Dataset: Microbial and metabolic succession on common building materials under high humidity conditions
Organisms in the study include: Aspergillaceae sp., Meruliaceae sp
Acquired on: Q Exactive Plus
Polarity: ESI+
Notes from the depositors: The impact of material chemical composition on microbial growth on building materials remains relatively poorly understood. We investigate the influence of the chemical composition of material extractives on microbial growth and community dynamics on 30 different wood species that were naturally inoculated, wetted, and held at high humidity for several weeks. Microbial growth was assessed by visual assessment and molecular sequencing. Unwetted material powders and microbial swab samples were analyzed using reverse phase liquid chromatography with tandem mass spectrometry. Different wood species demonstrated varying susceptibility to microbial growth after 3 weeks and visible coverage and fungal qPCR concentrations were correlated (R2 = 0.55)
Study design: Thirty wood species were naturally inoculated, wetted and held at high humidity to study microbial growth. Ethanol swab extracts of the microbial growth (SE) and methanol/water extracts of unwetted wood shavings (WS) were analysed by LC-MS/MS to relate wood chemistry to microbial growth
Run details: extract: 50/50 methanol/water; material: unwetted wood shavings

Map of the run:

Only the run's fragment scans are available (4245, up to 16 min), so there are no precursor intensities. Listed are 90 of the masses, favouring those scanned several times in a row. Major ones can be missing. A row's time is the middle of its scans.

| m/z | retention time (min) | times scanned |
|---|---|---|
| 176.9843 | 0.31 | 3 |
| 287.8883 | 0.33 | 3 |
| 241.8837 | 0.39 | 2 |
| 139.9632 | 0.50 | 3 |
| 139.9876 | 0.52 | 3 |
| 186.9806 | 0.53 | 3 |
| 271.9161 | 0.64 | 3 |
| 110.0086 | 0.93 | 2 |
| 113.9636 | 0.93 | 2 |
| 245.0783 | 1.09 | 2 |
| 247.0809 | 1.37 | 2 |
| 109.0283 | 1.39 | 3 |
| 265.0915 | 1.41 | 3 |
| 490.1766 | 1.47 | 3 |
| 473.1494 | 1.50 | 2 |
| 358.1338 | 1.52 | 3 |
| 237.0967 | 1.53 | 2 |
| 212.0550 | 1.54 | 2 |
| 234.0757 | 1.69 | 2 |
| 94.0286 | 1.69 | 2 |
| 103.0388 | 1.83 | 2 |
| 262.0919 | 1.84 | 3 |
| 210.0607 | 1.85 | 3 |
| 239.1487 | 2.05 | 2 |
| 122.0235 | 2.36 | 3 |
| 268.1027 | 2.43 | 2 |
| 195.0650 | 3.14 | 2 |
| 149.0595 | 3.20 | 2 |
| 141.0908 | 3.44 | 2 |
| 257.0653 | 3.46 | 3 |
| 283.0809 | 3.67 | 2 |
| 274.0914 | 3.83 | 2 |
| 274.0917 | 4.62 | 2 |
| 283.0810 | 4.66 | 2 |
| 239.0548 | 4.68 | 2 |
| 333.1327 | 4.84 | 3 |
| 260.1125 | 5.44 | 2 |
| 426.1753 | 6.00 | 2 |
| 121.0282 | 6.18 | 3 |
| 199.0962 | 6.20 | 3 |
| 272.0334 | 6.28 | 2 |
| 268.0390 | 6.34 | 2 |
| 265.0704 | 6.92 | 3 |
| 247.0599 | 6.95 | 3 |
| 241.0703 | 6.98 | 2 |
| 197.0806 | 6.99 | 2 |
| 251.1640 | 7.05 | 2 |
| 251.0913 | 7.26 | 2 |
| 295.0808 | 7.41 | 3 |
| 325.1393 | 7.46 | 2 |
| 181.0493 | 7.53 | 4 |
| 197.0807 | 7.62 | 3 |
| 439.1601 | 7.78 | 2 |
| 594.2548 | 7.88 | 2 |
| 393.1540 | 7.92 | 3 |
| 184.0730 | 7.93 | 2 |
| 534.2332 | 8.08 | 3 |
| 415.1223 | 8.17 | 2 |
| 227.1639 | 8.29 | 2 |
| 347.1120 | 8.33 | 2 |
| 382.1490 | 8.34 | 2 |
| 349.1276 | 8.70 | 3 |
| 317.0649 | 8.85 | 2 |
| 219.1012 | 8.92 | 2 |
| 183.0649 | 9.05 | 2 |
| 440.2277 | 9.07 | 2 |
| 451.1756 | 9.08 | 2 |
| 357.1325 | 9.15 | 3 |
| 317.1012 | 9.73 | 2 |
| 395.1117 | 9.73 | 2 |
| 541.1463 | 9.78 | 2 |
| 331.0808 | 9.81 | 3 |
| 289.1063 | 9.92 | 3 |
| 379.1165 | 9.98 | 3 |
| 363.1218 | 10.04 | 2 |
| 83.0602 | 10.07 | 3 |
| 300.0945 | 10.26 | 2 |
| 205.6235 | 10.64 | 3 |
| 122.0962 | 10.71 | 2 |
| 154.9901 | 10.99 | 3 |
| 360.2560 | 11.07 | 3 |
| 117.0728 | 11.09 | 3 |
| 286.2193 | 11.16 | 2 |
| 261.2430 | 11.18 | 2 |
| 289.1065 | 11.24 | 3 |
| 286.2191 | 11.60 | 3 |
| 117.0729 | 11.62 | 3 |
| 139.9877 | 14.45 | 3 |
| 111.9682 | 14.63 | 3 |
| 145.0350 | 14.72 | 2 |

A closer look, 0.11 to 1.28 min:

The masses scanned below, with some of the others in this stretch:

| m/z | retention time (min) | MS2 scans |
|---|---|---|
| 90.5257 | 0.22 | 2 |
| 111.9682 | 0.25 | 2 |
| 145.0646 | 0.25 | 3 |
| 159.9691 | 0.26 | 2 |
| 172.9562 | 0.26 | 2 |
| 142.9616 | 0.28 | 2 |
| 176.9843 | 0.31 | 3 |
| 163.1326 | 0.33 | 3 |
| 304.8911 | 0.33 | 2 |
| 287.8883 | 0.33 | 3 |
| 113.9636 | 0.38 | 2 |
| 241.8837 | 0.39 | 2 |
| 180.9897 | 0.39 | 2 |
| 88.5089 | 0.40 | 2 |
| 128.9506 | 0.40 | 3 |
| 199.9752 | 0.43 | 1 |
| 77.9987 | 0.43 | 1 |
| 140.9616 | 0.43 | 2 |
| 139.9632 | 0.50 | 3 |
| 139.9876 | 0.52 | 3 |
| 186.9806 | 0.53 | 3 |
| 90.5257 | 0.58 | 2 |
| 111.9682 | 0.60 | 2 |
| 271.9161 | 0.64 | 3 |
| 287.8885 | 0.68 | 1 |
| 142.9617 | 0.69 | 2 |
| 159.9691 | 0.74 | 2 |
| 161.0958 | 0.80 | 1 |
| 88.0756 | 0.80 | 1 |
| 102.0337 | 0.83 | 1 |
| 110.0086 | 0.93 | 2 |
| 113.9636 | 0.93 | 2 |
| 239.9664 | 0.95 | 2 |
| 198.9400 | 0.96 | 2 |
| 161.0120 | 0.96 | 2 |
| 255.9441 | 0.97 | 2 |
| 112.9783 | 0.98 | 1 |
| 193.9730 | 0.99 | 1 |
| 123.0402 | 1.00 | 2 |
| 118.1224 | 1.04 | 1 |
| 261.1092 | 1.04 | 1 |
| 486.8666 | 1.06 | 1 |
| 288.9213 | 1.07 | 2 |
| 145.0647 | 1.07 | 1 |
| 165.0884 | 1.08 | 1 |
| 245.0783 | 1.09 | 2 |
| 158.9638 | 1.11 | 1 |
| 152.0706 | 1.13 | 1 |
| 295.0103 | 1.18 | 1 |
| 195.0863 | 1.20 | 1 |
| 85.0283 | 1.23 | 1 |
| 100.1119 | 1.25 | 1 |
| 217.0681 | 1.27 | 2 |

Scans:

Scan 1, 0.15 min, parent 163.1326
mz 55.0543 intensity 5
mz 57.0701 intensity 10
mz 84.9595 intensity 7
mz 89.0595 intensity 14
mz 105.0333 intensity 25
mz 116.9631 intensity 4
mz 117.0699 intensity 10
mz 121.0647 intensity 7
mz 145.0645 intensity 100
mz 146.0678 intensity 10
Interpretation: C8H19O3+; most likely C8H18O3 as [M+H]+. No structure assigned. Some main peaks are unassigned, so the spectrum may be mixed.

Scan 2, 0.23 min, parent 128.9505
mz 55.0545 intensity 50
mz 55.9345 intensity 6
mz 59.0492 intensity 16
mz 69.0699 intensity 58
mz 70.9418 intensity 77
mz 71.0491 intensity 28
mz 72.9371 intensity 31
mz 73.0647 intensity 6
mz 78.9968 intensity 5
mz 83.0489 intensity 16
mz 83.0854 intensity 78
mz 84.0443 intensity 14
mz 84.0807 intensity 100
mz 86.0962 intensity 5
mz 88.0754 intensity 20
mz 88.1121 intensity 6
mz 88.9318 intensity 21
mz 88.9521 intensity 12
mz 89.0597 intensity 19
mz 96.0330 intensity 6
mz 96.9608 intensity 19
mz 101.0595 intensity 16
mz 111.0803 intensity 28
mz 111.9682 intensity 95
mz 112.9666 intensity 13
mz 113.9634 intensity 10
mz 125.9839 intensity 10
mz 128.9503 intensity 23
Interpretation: Unknown.

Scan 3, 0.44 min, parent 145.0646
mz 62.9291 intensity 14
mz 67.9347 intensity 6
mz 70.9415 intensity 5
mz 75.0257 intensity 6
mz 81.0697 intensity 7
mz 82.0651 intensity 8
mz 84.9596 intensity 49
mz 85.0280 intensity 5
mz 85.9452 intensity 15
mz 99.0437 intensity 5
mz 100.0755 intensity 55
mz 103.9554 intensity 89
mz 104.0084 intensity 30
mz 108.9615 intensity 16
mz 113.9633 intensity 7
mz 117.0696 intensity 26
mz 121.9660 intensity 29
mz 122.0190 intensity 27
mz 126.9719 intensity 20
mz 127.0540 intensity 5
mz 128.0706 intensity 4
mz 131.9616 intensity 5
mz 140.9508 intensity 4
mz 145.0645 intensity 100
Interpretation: The ion is C10H9O+. This ion alone may not settle the call. Some main peaks are unassigned, so the spectrum may be mixed.

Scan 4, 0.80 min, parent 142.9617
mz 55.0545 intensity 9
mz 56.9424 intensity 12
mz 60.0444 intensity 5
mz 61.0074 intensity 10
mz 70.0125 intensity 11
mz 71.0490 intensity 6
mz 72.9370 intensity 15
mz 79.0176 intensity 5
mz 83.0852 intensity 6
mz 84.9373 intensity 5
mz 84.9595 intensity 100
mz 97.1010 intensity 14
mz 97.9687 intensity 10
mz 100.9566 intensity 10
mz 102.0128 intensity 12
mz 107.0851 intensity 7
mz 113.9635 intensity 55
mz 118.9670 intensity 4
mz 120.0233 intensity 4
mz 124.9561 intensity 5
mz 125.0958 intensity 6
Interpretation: No annotation.

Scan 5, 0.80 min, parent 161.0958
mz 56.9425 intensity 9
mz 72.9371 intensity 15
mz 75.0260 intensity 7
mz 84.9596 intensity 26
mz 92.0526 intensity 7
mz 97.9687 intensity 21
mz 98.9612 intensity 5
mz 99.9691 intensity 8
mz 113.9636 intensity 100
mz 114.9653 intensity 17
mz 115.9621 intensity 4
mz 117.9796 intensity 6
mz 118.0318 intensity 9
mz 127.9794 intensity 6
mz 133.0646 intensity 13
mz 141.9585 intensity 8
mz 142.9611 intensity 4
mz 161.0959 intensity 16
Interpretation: Likely inorganic or metal-containing ion. Possibly formed in the source.

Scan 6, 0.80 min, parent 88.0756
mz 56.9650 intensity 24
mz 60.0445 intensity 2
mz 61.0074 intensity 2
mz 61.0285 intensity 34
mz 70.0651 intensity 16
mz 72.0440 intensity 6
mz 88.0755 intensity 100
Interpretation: C4H10NO+; most likely C4H9NO as [M+H]+. No structure assigned.

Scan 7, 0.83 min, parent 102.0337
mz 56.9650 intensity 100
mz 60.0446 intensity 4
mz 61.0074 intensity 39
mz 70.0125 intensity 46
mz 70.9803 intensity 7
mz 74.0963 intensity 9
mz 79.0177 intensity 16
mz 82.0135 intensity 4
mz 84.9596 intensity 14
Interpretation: Unknown.

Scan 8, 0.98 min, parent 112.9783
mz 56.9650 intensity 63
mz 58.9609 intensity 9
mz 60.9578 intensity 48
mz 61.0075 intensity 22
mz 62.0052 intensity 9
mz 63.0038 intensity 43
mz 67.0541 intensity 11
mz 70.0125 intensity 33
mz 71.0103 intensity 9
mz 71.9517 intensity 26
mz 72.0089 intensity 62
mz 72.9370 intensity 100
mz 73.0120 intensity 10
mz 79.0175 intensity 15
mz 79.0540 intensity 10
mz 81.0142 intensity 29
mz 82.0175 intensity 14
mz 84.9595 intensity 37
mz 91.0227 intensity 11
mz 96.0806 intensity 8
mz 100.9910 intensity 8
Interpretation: Not annotated.

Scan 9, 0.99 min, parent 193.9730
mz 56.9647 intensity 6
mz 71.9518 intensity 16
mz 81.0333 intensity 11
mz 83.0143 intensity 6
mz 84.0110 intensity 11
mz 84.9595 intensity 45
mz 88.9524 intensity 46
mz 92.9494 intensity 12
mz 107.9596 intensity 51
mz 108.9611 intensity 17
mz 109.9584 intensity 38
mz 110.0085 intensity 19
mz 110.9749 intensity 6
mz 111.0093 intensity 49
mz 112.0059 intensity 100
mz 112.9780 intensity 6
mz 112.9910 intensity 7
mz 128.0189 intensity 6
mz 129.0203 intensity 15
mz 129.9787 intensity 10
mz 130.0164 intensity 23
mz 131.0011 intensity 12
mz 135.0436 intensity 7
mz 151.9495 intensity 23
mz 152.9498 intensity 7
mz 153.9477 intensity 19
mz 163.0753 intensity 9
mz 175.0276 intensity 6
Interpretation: Probably not a sample metabolite as such: calcium adduct ion, CaC4H5NO4Na+.

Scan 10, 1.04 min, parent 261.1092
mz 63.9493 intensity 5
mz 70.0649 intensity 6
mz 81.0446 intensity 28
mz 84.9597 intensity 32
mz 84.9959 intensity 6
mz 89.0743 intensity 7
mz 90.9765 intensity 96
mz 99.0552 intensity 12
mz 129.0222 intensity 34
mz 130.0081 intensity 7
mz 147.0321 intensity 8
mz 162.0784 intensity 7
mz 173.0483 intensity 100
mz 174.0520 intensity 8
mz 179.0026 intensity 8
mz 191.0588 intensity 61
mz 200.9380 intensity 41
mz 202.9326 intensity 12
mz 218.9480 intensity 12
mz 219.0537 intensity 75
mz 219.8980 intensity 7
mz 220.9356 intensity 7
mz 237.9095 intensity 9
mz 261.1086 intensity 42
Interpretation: Ion formula probably C13H18NaO4+. This spectrum alone may not be enough to confirm it. Some main peaks are unassigned, so the spectrum may be mixed.

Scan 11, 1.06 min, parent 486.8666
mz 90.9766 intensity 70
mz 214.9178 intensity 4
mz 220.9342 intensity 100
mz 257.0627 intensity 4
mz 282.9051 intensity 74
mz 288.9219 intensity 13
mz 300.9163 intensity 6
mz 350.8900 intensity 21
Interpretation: Likely inorganic or metal-containing ion.

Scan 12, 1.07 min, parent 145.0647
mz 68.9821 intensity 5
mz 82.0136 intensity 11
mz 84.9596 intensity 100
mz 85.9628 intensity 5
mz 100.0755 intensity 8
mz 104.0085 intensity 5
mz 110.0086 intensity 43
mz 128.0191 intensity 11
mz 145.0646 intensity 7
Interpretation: The ion is C10H9O+. This ion alone may not settle the call. Some main peaks are unassigned, so the spectrum may be mixed.

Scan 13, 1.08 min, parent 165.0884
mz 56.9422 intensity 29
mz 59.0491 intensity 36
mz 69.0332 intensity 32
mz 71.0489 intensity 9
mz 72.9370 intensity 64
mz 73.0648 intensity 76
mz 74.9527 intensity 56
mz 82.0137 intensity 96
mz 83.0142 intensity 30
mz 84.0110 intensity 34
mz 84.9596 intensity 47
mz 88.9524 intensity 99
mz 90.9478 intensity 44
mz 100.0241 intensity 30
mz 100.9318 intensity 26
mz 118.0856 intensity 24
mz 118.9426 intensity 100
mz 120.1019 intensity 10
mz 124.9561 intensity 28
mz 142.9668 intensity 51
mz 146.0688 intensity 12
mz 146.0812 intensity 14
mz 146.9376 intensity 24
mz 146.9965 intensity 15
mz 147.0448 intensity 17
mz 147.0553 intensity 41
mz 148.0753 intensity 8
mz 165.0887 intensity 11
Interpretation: Ion formula probably C8H14NaO2+. This ion alone may not settle the call. Some main peaks are unassigned, so the spectrum may be mixed.

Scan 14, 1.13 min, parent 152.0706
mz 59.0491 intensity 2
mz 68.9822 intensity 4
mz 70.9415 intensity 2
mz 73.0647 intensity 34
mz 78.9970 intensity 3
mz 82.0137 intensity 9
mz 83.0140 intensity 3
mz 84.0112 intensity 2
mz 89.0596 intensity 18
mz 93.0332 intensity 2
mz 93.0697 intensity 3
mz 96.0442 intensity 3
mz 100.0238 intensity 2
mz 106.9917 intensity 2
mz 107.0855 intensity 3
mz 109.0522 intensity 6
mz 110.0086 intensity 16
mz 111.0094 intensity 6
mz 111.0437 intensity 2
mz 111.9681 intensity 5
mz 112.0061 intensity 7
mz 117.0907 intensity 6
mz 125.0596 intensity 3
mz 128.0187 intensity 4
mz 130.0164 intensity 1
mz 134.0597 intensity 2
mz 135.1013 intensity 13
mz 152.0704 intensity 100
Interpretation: C8H10NO2+; most likely C8H9NO2 as [M+H]+. No structure assigned.

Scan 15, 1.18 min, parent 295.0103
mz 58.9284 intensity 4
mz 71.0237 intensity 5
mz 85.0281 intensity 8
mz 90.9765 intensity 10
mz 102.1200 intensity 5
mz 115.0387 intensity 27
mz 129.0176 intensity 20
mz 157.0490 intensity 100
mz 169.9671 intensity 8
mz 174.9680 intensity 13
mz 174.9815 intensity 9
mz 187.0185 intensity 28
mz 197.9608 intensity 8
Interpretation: Small ions: 115.0387 C5H7O3+, 85.0281 C4H5O2+.

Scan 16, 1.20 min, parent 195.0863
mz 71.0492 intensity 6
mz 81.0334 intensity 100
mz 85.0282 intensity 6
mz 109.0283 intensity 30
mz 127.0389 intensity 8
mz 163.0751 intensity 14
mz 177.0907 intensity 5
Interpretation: Tentative: Quebrachitol (C7H14O6, [M+H]+), COC1C(O)C(O)C(O)C(O)C1O, or a close isomer.
Peak assignments:
71.0492 C4H7O+
81.0334 C5H5O+
85.0282 C4H5O2+
109.0283 C6H5O2+
127.0389 C6H7O3+

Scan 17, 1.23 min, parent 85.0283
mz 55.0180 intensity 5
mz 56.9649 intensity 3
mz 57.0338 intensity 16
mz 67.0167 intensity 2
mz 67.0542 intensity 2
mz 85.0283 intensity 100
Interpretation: The ion is C4H5O2+.
Peak assignments:
55.0180 C3H3O+ loss of CH2O
57.0338 C3H5O+ loss of CO
67.0167 C4H3O+ loss of H2O
85.0283 C4H5O2+ precursor

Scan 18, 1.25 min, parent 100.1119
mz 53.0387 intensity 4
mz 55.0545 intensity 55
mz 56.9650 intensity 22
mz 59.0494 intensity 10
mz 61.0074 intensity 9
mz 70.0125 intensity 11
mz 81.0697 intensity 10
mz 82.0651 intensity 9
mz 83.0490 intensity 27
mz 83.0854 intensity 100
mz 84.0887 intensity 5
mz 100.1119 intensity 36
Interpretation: The ion is C6H14N+.
Peak assignments:
53.0387 C4H5+
55.0545 C4H7+ loss of C2H7N
83.0854 C6H11+ loss of NH3
100.1119 C6H14N+ precursor

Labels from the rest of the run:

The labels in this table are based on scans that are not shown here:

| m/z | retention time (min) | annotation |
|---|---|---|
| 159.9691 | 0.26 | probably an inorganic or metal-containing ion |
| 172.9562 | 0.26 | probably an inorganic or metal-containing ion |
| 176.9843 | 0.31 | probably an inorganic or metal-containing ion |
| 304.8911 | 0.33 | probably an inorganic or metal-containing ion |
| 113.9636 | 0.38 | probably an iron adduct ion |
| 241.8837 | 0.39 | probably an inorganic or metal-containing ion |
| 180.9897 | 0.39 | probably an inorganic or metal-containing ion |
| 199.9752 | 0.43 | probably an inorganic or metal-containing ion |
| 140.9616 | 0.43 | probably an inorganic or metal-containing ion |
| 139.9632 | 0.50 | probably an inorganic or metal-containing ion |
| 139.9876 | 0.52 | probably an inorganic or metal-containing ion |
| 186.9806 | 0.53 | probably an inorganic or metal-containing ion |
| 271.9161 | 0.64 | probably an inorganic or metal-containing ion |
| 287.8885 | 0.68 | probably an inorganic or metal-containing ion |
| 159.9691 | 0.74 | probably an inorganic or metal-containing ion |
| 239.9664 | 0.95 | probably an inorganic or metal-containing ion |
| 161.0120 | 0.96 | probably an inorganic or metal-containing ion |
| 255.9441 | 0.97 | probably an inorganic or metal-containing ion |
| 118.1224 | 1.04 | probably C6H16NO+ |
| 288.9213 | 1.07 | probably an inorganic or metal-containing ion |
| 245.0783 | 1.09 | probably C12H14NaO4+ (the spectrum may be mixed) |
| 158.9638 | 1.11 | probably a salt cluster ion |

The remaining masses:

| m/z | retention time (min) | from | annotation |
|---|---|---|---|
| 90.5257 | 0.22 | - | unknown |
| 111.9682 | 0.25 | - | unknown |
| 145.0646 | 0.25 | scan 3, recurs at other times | probably C10H9O+ (the spectrum may be mixed) (perhaps background, or a peak's tail) |
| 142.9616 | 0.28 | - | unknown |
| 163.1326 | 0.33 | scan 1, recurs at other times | probably C8H18O3 [M+H]+ (the spectrum may be mixed) (perhaps background, or a peak's tail) |
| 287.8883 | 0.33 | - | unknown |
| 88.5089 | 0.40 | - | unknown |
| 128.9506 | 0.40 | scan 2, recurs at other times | unknown (perhaps background, or a peak's tail) |
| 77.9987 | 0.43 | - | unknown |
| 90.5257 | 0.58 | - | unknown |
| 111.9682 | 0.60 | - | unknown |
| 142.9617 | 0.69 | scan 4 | unknown |
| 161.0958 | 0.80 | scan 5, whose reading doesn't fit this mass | unknown |
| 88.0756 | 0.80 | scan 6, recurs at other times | probably C4H9NO [M+H]+ (perhaps background, or a peak's tail) |
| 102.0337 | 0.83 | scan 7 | unknown |
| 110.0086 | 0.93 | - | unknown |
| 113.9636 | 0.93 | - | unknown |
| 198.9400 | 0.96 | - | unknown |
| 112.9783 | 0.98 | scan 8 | unknown |
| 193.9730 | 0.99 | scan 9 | probably a calcium adduct ion |
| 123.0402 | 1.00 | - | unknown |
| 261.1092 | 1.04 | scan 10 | tentatively C13H18NaO4+ (the spectrum may be mixed) |
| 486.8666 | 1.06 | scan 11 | probably an inorganic or metal-containing ion |
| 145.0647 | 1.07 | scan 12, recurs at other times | probably C10H9O+ (the spectrum may be mixed) (perhaps background, or a peak's tail) |
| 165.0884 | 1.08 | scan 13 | tentatively C8H14NaO2+ (the spectrum may be mixed) |
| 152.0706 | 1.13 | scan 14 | probably C8H9NO2 [M+H]+ |
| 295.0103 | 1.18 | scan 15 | unknown |
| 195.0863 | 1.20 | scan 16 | tentatively Quebrachitol or an isomer, C7H14O6 [M+H]+ |
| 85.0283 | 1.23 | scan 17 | C4H5O2+ |
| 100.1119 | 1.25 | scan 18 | C6H14N+ |
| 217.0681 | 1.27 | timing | probably [M+Na]+ of the molecule that gives 195.0863 (tentatively Quebrachitol or an isomer) |

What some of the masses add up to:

- At 1.20 min, 2 masses probably come from one molecule, tentatively Quebrachitol or an isomer (C7H14O6): 195.0863 [M+H]+ and 217.0681 [M+Na]+.